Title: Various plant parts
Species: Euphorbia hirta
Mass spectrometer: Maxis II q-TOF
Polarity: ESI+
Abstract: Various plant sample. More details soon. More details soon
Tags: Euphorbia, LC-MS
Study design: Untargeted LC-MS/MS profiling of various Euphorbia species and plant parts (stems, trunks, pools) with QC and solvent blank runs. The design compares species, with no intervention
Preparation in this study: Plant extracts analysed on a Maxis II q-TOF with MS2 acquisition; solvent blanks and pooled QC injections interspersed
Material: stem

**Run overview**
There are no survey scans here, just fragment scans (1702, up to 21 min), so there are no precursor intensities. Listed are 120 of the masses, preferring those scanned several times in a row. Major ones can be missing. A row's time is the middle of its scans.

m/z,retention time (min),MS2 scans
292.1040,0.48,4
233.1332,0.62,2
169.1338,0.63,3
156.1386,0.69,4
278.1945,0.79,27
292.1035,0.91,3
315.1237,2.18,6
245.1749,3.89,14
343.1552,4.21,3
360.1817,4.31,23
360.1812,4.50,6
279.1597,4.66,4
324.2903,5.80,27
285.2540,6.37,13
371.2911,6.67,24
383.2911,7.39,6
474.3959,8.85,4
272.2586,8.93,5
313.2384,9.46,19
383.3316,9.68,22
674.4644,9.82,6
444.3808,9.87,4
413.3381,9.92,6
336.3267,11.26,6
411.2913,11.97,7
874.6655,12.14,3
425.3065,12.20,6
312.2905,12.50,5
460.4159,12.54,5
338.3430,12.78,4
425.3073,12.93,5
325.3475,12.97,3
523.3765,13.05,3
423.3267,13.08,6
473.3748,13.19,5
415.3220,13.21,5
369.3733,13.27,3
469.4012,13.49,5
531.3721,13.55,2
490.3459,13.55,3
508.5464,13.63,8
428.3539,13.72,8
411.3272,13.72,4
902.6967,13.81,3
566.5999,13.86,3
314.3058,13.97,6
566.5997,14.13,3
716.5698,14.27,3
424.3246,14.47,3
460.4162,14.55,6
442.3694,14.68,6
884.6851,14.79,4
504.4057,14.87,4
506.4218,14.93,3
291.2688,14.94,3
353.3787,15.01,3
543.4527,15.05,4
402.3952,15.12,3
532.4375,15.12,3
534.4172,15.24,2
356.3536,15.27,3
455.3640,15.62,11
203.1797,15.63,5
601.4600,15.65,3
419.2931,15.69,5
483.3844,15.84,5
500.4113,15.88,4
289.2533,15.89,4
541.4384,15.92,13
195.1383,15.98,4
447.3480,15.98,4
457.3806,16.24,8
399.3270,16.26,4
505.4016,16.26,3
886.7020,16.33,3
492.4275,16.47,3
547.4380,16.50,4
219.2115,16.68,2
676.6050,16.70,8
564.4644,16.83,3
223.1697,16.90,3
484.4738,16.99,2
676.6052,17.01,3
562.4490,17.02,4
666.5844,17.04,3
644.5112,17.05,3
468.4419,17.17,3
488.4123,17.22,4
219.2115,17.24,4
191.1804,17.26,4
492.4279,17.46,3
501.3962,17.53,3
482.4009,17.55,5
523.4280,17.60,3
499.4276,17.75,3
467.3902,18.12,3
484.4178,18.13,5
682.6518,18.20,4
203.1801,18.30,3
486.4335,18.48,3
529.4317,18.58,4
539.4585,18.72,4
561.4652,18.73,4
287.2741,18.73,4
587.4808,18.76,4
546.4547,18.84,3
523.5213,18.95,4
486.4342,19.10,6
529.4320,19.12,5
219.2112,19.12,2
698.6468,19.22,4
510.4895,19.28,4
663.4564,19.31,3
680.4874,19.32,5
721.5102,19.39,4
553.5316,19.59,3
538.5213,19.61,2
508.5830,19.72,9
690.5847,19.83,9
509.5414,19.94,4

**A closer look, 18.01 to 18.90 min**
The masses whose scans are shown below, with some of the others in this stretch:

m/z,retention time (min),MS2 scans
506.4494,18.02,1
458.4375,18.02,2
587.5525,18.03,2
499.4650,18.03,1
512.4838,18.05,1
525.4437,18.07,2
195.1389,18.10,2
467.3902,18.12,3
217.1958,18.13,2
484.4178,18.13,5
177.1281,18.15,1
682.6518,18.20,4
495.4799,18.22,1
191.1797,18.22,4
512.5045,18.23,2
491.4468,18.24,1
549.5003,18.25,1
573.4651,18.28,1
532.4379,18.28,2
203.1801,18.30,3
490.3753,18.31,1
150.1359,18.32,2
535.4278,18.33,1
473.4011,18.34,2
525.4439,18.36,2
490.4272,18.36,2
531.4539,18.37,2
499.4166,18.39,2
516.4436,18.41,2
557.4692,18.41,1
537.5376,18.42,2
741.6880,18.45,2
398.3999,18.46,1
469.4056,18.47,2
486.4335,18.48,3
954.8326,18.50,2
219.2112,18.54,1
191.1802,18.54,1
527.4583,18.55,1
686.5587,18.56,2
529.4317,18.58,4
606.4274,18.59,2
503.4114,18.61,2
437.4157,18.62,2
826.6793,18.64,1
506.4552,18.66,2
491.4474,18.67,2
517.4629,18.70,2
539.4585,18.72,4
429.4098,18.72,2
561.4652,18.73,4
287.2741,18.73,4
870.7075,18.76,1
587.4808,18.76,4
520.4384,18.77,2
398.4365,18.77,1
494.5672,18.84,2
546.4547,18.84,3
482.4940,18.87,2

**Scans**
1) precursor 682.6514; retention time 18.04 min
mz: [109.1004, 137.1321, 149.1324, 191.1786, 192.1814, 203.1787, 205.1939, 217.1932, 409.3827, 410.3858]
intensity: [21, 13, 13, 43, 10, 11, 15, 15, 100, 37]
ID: C46H84NO2+; most likely C46H80O2 as [M+NH4]+. No structure assigned.
Assigned peaks:
  409.3827: C30H49+
  217.1932: C16H25+
  205.1939: C15H25+
  203.1787: C15H23+
  191.1786: C14H23+
  137.1321: C10H17+
  109.1004: C8H13+

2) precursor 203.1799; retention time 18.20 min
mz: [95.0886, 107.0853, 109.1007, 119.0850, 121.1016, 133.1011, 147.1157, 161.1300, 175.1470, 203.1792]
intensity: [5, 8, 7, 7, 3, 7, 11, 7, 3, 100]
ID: Composition C15H23+; not identified further.
Assigned peaks:
  203.1792: precursor
  175.1470: C13H19+ (C2H4 lost)
  147.1157: C11H15+ (C4H8 lost)
  133.1011: C10H13+ (C5H10 lost)
  121.1016: C9H13+ (C6H10 lost)
  119.0850: C9H11+ (C6H12 lost)
  109.1007: C8H13+ (C7H10 lost)
  107.0853: C8H11+ (C7H12 lost)

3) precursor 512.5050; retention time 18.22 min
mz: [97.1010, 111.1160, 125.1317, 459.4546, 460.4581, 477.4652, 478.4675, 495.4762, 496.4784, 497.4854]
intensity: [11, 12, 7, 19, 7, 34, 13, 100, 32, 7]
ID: C32H66NO3+; most likely C32H62O3 as [M+NH4]+. No structure assigned.
Assigned peaks:
  495.4762: C32H63O3+ (NH3 lost)
  477.4652: C32H61O2+ (H2O + NH3 lost)
  459.4546: C32H59O+ (2 H2O + NH3 lost)
  125.1317: C9H17+
  111.1160: C8H15+
  97.1010: C7H13+

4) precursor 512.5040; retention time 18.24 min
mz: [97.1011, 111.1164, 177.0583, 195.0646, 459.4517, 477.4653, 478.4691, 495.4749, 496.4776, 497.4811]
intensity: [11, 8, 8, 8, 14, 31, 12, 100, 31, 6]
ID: C32H66NO3+; most likely C32H62O3 as [M+NH4]+. No structure assigned.
Assigned peaks:
  495.4749: C32H63O3+ (NH3 lost)
  477.4653: C32H61O2+ (H2O + NH3 lost)
  459.4517: C32H59O+ (2 H2O + NH3 lost)
  111.1164: C8H15+
  97.1011: C7H13+

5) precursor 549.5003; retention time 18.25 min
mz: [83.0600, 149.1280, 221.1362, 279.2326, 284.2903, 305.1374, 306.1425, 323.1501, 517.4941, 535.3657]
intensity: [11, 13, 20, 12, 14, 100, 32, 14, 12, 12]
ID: Small ions: 83.0600 C4H7N2+. No confident formula. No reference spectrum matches.

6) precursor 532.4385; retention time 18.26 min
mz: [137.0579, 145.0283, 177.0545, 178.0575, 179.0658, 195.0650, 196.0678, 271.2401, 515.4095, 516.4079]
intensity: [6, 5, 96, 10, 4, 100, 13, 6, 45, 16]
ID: C33H58NO4+; most likely C33H54O4 as [M+NH4]+. No structure assigned.
Possible structures for C33H54O4 [M+NH4]+ (probability):
  CCCCCCCCC=CCCCCCCCCCCCCCOC(=O)C=Cc1ccc(O)c(OC)c1 (in silico), p=0.18
  none of these, p=0.82
Assigned peaks:
  515.4095: C33H55O4+ (NH3 lost)
  271.2401: C20H31+
  195.0650: C10H11O4+
  177.0545: C10H9O3+
  145.0283: C9H5O2+

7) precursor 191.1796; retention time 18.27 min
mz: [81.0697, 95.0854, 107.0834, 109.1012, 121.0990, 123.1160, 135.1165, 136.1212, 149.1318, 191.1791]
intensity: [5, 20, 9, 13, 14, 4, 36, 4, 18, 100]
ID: Composition C14H23+; not identified further.
Assigned peaks:
  191.1791: precursor
  135.1165: C10H15+ (C4H8 lost)
  123.1160: C9H15+ (C5H8 lost)
  109.1012: C8H13+ (C6H10 lost)
  95.0854: C7H11+ (C7H12 lost)
  81.0697: C6H9+

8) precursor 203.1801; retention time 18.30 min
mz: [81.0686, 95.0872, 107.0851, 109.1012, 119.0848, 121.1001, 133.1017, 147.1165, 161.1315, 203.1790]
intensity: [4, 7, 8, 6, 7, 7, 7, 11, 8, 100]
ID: Composition C15H23+; not identified further.
Assigned peaks:
  203.1790: precursor
  161.1315: C12H17+ (C3H6 lost)
  147.1165: C11H15+ (C4H8 lost)
  133.1017: C10H13+ (C5H10 lost)
  121.1001: C9H13+ (C6H10 lost)
  119.0848: C9H11+ (C6H12 lost)
  109.1012: C8H13+ (C7H10 lost)
  107.0851: C8H11+ (C7H12 lost)
  81.0686: C6H9+

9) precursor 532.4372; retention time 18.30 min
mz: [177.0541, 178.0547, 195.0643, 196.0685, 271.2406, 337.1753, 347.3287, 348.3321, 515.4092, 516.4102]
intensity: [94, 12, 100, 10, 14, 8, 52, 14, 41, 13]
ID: C33H58NO4+; most likely C33H54O4 as [M+NH4]+. No structure assigned.
Possible structures for C33H54O4 [M+NH4]+ (probability):
  CCCCCCCCC=CCCCCCCCCCCCCCOC(=O)C=Cc1ccc(O)c(OC)c1 (in silico), p=0.18
  none of these, p=0.82
Assigned peaks:
  515.4092: C33H55O4+ (NH3 lost)
  347.3287: C24H43O+
  271.2406: C20H31+
  195.0643: C10H11O4+
  177.0541: C10H9O3+

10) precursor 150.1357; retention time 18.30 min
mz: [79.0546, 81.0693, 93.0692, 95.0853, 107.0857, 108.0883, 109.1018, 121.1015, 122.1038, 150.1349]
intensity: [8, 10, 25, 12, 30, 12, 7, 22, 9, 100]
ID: No confident formula. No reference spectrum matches.

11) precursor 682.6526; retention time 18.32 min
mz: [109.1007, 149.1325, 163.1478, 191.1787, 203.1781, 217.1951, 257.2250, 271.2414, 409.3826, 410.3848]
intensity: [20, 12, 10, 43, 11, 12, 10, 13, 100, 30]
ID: C46H84NO2+; most likely C46H80O2 as [M+NH4]+. No structure assigned.
Assigned peaks:
  409.3826: C30H49+
  271.2414: C20H31+
  257.2250: C19H29+
  217.1951: C16H25+
  203.1781: C15H23+
  191.1787: C14H23+
  163.1478: C12H19+
  109.1007: C8H13+

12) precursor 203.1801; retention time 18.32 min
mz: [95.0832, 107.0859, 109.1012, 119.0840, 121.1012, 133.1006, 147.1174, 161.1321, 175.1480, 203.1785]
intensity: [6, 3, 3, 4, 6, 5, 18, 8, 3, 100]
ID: Composition C15H23+; not identified further.
Assigned peaks:
  203.1785: precursor
  175.1480: C13H19+ (C2H4 lost)
  161.1321: C12H17+ (C3H6 lost)
  147.1174: C11H15+ (C4H8 lost)
  133.1006: C10H13+ (C5H10 lost)
  121.1012: C9H13+ (C6H10 lost)
  119.0840: C9H11+ (C6H12 lost)
  109.1012: C8H13+ (C7H10 lost)
  107.0859: C8H11+ (C7H12 lost)

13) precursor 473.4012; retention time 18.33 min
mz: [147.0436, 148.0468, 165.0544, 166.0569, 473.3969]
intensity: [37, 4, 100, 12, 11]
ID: Composition C31H53O3+; not identified further. Likely class: Cinnamic acids and derivatives.
Assigned peaks:
  473.3969: precursor
  165.0544: C9H9O3+
  147.0436: C9H7O2+

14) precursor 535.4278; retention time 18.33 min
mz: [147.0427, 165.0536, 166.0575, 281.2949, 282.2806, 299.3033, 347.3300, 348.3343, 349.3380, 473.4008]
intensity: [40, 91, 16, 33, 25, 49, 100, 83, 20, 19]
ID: No confident formula. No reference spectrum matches.

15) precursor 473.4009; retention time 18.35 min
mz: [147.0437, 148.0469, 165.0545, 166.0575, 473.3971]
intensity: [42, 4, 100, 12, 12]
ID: Composition C31H53O3+; not identified further. Likely class: Cinnamic acids and derivatives.
Assigned peaks:
  473.3971: precursor
  165.0545: C9H9O3+
  147.0437: C9H7O2+

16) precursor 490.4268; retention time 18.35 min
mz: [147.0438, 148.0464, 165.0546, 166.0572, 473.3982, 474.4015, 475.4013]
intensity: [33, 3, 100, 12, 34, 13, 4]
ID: [M+NH4]+ of C31H52O3; a weak lead is docosyl 3-(4-hydroxyphenyl)prop-2-enoate, CCCCCCCCCCCCCCCCCCCCCCOC(=O)C=Cc1ccc(O)cc1 or something close to it. Likely class: Cinnamic acids and derivatives.
Assigned peaks:
  473.3982: C31H53O3+ (NH3 lost)
  165.0546: C9H9O3+
  147.0438: C9H7O2+

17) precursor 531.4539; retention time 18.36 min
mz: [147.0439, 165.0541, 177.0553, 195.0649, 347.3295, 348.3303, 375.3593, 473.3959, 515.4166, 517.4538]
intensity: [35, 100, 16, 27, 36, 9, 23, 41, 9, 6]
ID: Composition C33H59N2O3+; not identified further. This ion alone may not settle the call.
Assigned peaks:
  515.4166: C32H55N2O3+ (CH4 lost)
  473.3959: C31H53O3+ (C2H6N2 lost)
  347.3295: C24H43O+
  177.0553: C10H9O3+
  165.0541: C9H9O3+
  147.0439: C9H7O2+

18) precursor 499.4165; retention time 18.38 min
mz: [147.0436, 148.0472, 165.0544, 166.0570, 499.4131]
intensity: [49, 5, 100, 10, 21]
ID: Composition C33H55O3+; not identified further. Likely class: Cinnamic acids and derivatives.
Assigned peaks:
  499.4131: precursor
  165.0544: C9H9O3+
  147.0436: C9H7O2+

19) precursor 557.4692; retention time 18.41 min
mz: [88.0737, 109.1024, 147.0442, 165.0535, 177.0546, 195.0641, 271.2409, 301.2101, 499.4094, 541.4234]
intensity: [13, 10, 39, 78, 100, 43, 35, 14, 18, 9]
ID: Composition C35H61N2O3+; not identified further. This ion alone may not settle the call.
Assigned peaks:
  499.4094: C33H55O3+ (C2H6N2 lost)
  271.2409: C20H31+
  177.0546: C10H9O3+
  165.0535: C9H9O3+
  147.0442: C9H7O2+

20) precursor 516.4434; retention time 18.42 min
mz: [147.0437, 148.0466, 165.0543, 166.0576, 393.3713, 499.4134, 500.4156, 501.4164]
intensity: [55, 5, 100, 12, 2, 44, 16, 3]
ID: C33H58NO3+; most likely C33H54O3 as [M+NH4]+. No structure assigned.
Assigned peaks:
  499.4134: C33H55O3+ (NH3 lost)
  165.0543: C9H9O3+
  147.0437: C9H7O2+

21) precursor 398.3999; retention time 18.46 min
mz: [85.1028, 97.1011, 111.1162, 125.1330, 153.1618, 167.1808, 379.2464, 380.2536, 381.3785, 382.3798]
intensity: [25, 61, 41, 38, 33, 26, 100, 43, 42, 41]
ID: Best ion formula, uncertain: C25H52NO2+.

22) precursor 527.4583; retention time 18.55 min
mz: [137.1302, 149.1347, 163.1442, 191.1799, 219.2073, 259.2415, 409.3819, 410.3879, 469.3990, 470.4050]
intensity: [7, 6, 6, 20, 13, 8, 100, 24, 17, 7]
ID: Composition C34H59N2O2+; not identified further. This ion alone may not settle the call.
Assigned peaks:
  469.3990: C32H53O2+ (C2H6N2 lost)
  409.3819: C30H49+
  259.2415: C19H31+
  219.2073: C11H27N2O2+
  191.1799: C14H23+
  163.1442: C7H19N2O2+

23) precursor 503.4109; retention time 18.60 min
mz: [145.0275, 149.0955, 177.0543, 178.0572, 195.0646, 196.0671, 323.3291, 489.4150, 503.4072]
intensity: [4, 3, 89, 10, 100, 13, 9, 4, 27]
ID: Composition C32H55O4+; not identified further. Likely class: Cinnamic acids and derivatives.
Assigned peaks:
  503.4072: precursor
  323.3291: C22H43O+
  195.0646: C10H11O4+
  177.0543: C10H9O3+

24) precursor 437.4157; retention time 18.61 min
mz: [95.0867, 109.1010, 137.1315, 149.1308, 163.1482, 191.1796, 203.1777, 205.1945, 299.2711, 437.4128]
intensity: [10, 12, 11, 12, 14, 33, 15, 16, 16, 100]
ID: Candidate ion formulas, none certain: C32H53+ 0.80. Assuming C32H53+: assigned product ions: 299.2711 C22H35+, 205.1945 C15H25+, 203.1777 C15H23+, 191.1796 C14H23+, 163.1482 C12H19+, 137.1315 C10H17+, 109.1010 C8H13+. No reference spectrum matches.

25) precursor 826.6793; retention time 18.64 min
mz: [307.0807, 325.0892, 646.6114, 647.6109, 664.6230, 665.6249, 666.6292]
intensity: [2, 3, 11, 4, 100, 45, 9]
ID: [M+H-H2O]+ of HexCer 42:1;O4, C48H93NO10.
Assigned peaks:
  664.6230: C42H82NO4+
  647.6109: C46H79O+
  646.6114: C42H80NO3+

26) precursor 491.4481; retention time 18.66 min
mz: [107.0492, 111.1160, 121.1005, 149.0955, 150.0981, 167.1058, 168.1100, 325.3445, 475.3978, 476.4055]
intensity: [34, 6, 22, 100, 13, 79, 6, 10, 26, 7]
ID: Best ion formula, uncertain: C32H59O3+.
Assigned peaks:
  325.3445: C22H45O+
  167.1058: C10H15O2+
  149.0955: C10H13O+
  121.1005: C9H13+
  111.1160: C8H15+
  107.0492: C7H7O+

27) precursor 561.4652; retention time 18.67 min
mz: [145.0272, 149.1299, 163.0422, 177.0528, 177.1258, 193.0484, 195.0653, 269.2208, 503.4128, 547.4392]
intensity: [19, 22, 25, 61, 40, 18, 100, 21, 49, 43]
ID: No confident formula. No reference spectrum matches.

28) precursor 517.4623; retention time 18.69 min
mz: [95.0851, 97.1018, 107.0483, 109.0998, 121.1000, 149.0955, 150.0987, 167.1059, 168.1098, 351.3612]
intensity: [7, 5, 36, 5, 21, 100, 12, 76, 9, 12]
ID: Ion C34H61O3+; neutral C34H60O3, RDBE 5; structure open.
Assigned peaks:
  351.3612: C24H47O+
  167.1059: C10H15O2+
  149.0955: C10H13O+
  121.1000: C9H13+
  109.0998: C8H13+
  107.0483: C7H7O+
  97.1018: C7H13+
  95.0851: C7H11+

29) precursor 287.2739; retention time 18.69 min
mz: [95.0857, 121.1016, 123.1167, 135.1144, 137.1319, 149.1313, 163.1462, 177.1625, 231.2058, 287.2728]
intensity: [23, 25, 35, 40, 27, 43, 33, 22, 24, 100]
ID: Composition C21H35+; not identified further.
Assigned peaks:
  287.2728: precursor
  177.1625: C13H21+
  137.1319: C10H17+
  123.1167: C9H15+
  121.1016: C9H13+
  95.0857: C7H11+

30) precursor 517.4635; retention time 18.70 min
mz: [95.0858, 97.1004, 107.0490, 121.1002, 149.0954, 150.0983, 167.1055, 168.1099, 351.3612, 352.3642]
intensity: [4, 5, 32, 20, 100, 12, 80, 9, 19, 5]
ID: Best formula C34H60O3 as [M+H]+; not identified further.
Assigned peaks:
  351.3612: C24H47O+
  167.1055: C10H15O2+
  149.0954: C10H13O+
  121.1002: C9H13+
  107.0490: C7H7O+
  97.1004: C7H13+
  95.0858: C7H11+

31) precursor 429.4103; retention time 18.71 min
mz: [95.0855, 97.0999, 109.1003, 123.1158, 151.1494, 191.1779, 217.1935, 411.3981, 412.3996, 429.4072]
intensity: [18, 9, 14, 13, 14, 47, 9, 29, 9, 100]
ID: C30H53O+; most likely C30H52O as [M+H]+. No structure assigned.
Assigned peaks:
  429.4072: precursor
  411.3981: C30H51+ (H2O lost)
  217.1935: C16H25+
  191.1779: C14H23+
  123.1158: C9H15+
  109.1003: C8H13+
  97.0999: C7H13+
  95.0855: C7H11+

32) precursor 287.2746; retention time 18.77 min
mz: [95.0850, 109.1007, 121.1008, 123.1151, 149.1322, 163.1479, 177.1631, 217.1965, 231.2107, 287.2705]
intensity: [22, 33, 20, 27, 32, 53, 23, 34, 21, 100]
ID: Composition C21H35+; not identified further.
Assigned peaks:
  287.2705: precursor
  231.2107: C17H27+ (C4H8 lost)
  177.1631: C13H21+
  163.1479: C12H19+
  121.1008: C9H13+
  109.1007: C8H13+
  95.0850: C7H11+

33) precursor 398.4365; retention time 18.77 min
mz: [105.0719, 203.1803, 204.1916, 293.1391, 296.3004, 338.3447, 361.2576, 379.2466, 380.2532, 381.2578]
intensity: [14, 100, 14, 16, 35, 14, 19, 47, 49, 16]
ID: Best ion formula, uncertain: C26H56NO+. Much of the strong signal is not assigned to this ion.

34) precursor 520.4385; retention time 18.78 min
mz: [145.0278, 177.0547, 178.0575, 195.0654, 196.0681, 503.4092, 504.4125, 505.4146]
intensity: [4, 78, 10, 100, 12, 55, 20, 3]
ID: [M+NH4]+ of C32H54O4; a weak lead is Docosyl trans-ferulate, CCCCCCCCCCCCCCCCCCCCCCOC(=O)C=Cc1ccc(O)c(OC)c1 or something close to it. Likely class: Cinnamic acids and derivatives.
Assigned peaks:
  503.4092: C32H55O4+ (NH3 lost)
  195.0654: C10H11O4+
  177.0547: C10H9O3+

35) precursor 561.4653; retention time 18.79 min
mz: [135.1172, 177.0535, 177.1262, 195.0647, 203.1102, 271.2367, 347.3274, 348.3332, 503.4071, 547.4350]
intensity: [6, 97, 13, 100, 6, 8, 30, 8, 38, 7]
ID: Composition C34H61N2O4+; not identified further. This ion alone may not settle the call.
Assigned peaks:
  503.4071: C32H55O4+ (C2H6N2 lost)
  271.2367: C15H31N2O2+
  195.0647: C10H11O4+
  177.1262: C12H17O+
  177.0535: C10H9O3+
  135.1172: C10H15+

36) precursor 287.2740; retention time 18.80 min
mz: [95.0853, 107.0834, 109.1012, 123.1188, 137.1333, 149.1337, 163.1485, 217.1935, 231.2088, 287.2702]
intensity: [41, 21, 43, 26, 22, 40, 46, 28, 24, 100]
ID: Losses from the precursor: C4H8 to 231.2088. Candidate ion formulas, none certain: C21H35+ 0.67. Assuming C21H35+: fragment formulas: 231.2088 C17H27+, 217.1935 C16H25+, 163.1485 C12H19+, 109.1012 C8H13+, 95.0853 C7H11+. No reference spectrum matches.

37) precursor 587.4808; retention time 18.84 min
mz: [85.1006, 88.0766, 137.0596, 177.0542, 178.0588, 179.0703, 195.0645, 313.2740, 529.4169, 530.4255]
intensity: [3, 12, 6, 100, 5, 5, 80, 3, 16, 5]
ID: Composition C36H63N2O4+; not identified further. This ion alone may not settle the call.
Assigned peaks:
  195.0645: C10H11O4+
  179.0703: C10H11O3+
  177.0542: C10H9O3+
  137.0596: C8H9O2+
  88.0766: C4H10NO+

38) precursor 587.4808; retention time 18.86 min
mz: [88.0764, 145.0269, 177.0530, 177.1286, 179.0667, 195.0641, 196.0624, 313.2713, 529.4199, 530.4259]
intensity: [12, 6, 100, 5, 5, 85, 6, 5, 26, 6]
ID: Composition C36H63N2O4+; not identified further. This ion alone may not settle the call.
Assigned peaks:
  529.4199: C34H57O4+ (C2H6N2 lost)
  313.2713: C19H37O3+
  195.0641: C10H11O4+
  177.0530: C10H9O3+
  145.0269: C9H5O2+
  88.0764: C4H10NO+

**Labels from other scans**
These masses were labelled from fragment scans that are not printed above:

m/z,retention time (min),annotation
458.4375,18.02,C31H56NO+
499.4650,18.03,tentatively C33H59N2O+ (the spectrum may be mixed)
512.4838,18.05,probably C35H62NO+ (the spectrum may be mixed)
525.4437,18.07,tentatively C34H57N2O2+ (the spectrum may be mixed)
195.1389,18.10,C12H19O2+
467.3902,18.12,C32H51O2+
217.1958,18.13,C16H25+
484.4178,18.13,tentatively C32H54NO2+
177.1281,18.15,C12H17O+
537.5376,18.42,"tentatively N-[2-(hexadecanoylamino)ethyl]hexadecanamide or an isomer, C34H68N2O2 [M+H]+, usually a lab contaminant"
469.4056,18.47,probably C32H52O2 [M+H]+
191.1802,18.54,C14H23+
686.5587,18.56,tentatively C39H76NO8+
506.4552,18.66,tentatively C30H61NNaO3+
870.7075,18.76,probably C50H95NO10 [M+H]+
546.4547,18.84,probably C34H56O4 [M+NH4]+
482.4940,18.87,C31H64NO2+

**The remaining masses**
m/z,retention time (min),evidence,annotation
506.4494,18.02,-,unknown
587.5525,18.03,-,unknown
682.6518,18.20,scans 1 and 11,probably C46H80O2 [M+NH4]+
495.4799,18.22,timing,probably [M+H]+ of the molecule that gives 512.5045 (C32H62O3)
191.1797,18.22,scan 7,C14H23+
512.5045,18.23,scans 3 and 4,probably C32H62O3 [M+NH4]+
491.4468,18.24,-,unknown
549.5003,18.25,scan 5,unknown
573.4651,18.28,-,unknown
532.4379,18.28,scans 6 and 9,probably C33H54O4 [M+NH4]+
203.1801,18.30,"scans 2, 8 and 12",C15H23+
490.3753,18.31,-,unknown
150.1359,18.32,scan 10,unknown
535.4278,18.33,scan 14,unknown
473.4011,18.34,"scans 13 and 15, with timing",probably [M+H]+ of the molecule that gives 490.4272 (tentatively docosyl 3-(4-hydroxyphenyl)prop-2-enoate or an isomer)
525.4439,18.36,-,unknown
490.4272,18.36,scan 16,"tentatively docosyl 3-(4-hydroxyphenyl)prop-2-enoate or an isomer, C31H52O3 [M+NH4]+"
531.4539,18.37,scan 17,probably C33H59N2O3+
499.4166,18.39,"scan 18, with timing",probably [M+H]+ of the molecule that gives 516.4436 (C33H54O3)
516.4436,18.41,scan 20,probably C33H54O3 [M+NH4]+
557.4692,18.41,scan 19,probably C35H61N2O3+
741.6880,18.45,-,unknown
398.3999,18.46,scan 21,tentatively C25H52NO2+
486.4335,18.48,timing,probably [M+NH4]+ of the molecule that gives 469.4056 (C32H52O2)
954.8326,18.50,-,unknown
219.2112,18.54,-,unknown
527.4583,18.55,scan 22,probably C34H59N2O2+
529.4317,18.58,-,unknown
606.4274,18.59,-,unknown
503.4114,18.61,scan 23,C32H55O4+
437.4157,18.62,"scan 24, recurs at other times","unknown (perhaps background, or a peak's tail)"
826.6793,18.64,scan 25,"HexCer 42:1;O4, C48H93NO10 [M+H-H2O]+"
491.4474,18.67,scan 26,tentatively C32H59O3+
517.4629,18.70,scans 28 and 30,probably C34H60O3 [M+H]+
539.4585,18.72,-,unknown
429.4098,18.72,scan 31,probably C30H52O [M+H]+
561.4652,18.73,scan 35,probably C34H61N2O4+
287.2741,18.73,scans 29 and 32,C21H35+
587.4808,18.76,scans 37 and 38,probably C36H63N2O4+
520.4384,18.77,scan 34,"tentatively Docosyl trans-ferulate or an isomer, C32H54O4 [M+NH4]+"
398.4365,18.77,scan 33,tentatively C26H56NO+ (the spectrum may be mixed)
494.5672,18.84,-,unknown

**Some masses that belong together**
- At 18.23 min, 2 masses probably come from one molecule, C32H62O3: 512.5045 [M+NH4]+ and 495.4799 [M+H]+.
- At 18.36 min, 2 masses probably come from one molecule, tentatively docosyl 3-(4-hydroxyphenyl)prop-2-enoate or an isomer (C31H52O3): 490.4272 [M+NH4]+ and 473.4011 [M+H]+.
- At 18.41 min, 2 masses probably come from one molecule, C33H54O3: 516.4436 [M+NH4]+ and 499.4166 [M+H]+.
- At 18.47 min, 2 masses probably come from one molecule, C32H52O2: 469.4056 [M+H]+ and 486.4335 [M+NH4]+.